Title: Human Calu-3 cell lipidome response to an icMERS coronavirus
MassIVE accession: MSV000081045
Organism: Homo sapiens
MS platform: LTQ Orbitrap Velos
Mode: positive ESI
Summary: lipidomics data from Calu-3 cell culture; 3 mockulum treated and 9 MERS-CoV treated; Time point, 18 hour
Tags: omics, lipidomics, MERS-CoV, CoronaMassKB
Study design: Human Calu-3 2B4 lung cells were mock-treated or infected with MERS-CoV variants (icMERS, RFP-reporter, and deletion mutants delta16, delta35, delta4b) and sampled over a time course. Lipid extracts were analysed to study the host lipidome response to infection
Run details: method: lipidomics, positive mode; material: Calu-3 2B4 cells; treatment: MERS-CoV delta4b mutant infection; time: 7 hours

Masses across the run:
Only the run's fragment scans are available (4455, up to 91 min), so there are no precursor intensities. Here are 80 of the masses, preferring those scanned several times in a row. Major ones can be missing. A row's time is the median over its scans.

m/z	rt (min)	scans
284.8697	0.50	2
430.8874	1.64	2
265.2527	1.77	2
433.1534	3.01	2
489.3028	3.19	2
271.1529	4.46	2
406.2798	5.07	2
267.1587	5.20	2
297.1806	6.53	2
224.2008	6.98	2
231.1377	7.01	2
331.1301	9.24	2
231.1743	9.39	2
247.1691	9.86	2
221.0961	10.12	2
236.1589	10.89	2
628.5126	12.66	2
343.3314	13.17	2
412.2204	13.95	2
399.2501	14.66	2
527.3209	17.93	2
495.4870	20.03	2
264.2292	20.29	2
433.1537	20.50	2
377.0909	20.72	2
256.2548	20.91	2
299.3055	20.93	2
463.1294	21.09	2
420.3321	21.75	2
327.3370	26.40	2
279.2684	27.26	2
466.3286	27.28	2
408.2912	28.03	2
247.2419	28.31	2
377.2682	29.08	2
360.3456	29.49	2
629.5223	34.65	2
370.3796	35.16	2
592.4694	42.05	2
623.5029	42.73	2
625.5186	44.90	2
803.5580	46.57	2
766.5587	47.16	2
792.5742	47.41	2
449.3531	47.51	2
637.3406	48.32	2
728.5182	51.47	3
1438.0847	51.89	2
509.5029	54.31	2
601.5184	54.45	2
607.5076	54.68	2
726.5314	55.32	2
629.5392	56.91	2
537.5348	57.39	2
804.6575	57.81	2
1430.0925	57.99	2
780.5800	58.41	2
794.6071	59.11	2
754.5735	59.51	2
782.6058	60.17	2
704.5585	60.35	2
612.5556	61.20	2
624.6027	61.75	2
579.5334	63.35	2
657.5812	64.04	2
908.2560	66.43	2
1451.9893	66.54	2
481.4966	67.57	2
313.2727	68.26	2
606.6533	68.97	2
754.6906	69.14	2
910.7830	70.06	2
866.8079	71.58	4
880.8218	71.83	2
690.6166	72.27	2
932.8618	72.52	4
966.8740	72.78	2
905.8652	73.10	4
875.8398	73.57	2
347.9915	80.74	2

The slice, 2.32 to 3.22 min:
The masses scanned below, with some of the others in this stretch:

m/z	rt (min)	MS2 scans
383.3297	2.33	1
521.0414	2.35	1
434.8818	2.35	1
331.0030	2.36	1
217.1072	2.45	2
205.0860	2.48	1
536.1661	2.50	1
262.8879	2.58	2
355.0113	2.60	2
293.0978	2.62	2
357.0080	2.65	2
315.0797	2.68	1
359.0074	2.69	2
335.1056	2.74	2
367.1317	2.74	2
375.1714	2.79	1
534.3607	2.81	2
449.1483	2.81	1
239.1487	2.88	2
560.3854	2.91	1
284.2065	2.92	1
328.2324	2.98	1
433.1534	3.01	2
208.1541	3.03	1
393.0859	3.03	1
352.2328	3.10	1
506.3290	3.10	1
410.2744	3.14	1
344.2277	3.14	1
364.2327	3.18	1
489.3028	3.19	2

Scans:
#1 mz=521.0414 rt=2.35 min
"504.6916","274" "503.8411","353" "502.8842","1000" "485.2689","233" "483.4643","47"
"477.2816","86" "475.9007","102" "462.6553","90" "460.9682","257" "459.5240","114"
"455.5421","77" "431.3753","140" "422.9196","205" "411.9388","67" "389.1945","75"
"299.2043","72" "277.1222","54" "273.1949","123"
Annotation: Likely inorganic or metal-containing ion. (p = 0.65)

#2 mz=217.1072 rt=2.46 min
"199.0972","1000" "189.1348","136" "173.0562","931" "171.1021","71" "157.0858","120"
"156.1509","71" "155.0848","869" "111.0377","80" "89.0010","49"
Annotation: Neutral losses: H2O to 199.0972, C2H4O2 to 157.0858. By mass alone: 171.1021 C9H15O3+, 157.0858 C8H13O3+, 155.0848 C12H11+.

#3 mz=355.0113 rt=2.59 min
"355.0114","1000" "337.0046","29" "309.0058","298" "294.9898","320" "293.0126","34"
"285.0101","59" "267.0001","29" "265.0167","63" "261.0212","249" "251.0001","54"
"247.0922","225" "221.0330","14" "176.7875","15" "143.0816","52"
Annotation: Neutral losses: CH2O2 to 309.0058, C2H4O2 to 294.9898. Candidate ion formulas, none certain: C14H11O9S+, score 0.53. If right, neutral C14H10O9S, [M+H]+. Assuming C14H11O9S+: assigned product ions: 309.0058 C13H9O7S+, 294.9898 C12H7O7S+, 293.0126 C13H9O6S+, 265.0167 C12H9O5S+, 251.0001 C11H7O5S+.

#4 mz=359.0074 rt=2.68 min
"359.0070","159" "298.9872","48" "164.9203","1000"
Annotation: Likely inorganic or metal-containing ion. (p = 0.65)

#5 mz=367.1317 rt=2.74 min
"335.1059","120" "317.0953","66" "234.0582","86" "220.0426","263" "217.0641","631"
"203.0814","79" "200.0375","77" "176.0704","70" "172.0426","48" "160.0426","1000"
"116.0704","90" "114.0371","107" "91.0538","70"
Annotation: [M+H]+ of C17H22N2O5S, probably COC(=O)C(NC(=O)Cc1ccccc1)C1NC(C(=O)O)C(C)(C)S1. (p = 0.72).
Ranked candidates for C17H22N2O5S [M+H]+: COC(=O)C(NC(=O)Cc1ccccc1)C1NC(C(=O)O)C(C)(C)S1 (0.72) | other (0.28)
Peak assignments: 91.0538 C7H7+ benzyl/tropylium | 114.0371 C5H8NS+ | 116.0704 C5H10NO2+ | 160.0426 C6H10NO2S+ (piece *C1NC(C(=O)O)C(C)(C)S1) | 172.0426 C7H10NO2S+ | 176.0704 C10H10NO2+ | 200.0375 C8H10NO3S+ | 203.0814 C11H11N2O2+ | 220.0426 C11H10NO2S+ | 234.0582 C12H12NO2S+ | 317.0953 C16H17N2O3S+ | 335.1059 C16H19N2O4S+ (CH4O lost)

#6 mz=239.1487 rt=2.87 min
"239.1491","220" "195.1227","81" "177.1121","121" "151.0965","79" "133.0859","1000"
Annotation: Tentatively pentaethylene glycol, OCCOCCOCCOCCOCCO (C10H22O6, [M+H]+). (p = 0.68).
Ranked candidates for C10H22O6 [M+H]+: pentaethylene glycol, OCCOCCOCCOCCOCCO (0.68) | other (0.32)
Peak assignments: 133.0859 C6H13O3+ | 151.0965 C6H15O4+ (C4H8O2 lost) | 177.1121 C8H17O4+ (C2H6O2 lost) | 195.1227 C8H19O5+ (C2H4O lost) | 239.1491 precursor

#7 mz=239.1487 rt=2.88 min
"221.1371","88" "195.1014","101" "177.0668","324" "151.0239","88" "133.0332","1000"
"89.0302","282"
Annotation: The ion is C10H23O6+. This scan alone may not settle the call. Much of the strong signal is not assigned to this ion.

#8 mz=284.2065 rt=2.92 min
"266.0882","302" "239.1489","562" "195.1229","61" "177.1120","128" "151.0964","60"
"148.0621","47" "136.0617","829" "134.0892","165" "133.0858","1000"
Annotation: Tentative composition C12H30NO6+. (p = 0.66).
Peak assignments: 133.0858 C6H13O3+ | 151.0964 C6H15O4+ | 195.1229 C8H19O5+ (C4H11NO lost) | 239.1489 C10H23O6+ (C2H7N lost)

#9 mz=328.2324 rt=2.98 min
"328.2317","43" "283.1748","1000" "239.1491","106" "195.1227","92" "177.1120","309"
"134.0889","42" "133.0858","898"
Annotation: Likely formula C14H30O7 ([M+NH4]+, ion C14H34NO7+). (p = 0.81).
Ranked candidates for C14H30O7 [M+NH4]+: CCOCCOCCOCCOCCOCCOCCO (0.47) | other (0.53)
Peak assignments: 133.0858 C6H13O3+ | 177.1120 C8H17O4+ | 195.1227 C8H19O5+ | 239.1491 C10H23O6+ (C4H11NO lost) | 283.1748 C12H27O7+ (C2H7N lost) | 328.2317 precursor

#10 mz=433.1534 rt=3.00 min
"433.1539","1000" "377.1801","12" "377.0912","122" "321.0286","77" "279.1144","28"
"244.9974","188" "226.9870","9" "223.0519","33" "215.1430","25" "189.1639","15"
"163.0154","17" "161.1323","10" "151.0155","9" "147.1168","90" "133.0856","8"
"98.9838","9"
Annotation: Neutral losses: C4H8 to 377.0912. By mass alone: 161.1323 C12H17+, 147.1168 C11H15+. Candidate ion formulas, none certain: C19H31O7P2+, score 0.41; C24H27NaO4P+, score 0.14.

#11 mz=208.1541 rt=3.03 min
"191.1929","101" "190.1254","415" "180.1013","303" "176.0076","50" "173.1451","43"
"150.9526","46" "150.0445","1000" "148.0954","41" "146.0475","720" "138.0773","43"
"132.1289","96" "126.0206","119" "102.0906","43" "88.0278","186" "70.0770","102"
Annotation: Tentative composition C9H22NO4+. This scan alone may not settle the call. Much of the strong signal is not assigned to this ion.

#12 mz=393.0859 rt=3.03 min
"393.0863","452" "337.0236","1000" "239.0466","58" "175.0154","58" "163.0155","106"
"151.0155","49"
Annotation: Neutral losses: C4H8 to 337.0236. Candidate ion formulas, none certain: C20H19NaO5P+, score 0.13.

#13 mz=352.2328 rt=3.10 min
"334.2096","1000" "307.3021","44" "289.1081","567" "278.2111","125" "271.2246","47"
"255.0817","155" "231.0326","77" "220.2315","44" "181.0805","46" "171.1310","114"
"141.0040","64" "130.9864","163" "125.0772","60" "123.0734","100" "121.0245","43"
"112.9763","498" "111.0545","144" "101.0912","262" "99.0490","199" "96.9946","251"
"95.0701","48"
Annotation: The ion is C16H34NO7+. This scan alone may not settle the call. Much of the strong signal is not assigned to this ion.

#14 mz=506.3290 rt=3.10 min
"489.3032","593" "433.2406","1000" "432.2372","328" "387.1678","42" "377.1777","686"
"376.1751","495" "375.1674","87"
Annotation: Neutral losses: NH3 to 489.3032. Candidate ion formulas, none certain: C29H48NO4S+, score 0.60; C23H49NNaO9+, score 0.14. Assuming C29H48NO4S+: assigned product ions: 489.3032 C29H45O4S+, 433.2406 C25H37O4S+, 377.1777 C21H29O4S+.

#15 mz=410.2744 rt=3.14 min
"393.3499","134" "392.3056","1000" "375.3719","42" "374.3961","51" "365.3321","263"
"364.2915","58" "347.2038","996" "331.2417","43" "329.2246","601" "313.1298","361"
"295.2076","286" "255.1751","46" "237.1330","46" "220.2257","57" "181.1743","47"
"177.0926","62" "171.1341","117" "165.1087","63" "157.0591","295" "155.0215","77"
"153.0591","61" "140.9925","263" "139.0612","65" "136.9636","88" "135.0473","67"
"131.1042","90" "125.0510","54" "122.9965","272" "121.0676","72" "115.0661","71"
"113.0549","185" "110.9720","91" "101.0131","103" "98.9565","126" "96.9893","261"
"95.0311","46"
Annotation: Tentative composition C19H40NO8+. This scan alone may not settle the call. Much of the strong signal is not assigned to this ion.

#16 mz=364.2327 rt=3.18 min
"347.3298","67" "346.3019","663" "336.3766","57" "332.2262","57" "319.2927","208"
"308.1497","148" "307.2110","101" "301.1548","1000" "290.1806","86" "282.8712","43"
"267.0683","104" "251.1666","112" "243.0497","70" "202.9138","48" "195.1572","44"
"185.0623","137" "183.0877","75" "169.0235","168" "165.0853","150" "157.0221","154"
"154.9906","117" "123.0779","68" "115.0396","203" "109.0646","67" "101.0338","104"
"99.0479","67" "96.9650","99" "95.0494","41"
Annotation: By mass alone: 115.0396 C5H7O3+, 109.0646 C7H9O+.

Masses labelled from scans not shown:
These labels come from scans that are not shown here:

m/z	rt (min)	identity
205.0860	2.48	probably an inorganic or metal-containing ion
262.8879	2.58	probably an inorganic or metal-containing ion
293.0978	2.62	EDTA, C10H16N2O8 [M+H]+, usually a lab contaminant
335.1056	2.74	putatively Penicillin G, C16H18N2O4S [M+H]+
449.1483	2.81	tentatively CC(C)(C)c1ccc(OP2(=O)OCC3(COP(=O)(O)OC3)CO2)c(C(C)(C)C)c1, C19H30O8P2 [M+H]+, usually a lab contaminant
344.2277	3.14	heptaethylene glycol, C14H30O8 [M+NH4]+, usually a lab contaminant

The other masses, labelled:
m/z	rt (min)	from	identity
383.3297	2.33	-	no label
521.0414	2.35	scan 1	probably an inorganic or metal-containing ion
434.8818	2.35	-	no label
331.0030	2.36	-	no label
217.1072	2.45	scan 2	no label
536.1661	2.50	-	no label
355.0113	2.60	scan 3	no label
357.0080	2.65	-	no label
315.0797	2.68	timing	probably [M+Na]+ of the molecule that gives 293.0978 (EDTA), usually a lab contaminant
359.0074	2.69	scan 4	probably an inorganic or metal-containing ion
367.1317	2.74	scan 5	likely COC(=O)C(NC(=O)Cc1ccccc1)C1NC(C(=O)O)C(C)(C)S1, C17H22N2O5S [M+H]+
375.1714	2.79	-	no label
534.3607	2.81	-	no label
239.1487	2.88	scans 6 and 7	tentatively pentaethylene glycol, C10H22O6 [M+H]+, usually a lab contaminant
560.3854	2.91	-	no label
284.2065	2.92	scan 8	tentatively C12H30NO6+
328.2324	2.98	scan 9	probably C14H30O7 [M+NH4]+
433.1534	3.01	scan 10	no label
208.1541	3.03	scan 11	tentatively C9H22NO4+ (the spectrum may be mixed)
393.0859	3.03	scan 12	no label
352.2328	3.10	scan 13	probably C16H34NO7+ (the spectrum may be mixed)
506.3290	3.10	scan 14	no label
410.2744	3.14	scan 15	tentatively C19H40NO8+ (the spectrum may be mixed)
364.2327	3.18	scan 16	no label
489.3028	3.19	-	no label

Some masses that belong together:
- At 2.62 min, 2 masses probably come from one molecule, EDTA (C10H16N2O8), usually a lab contaminant: 293.0978 [M+H]+ and 315.0797 [M+Na]+.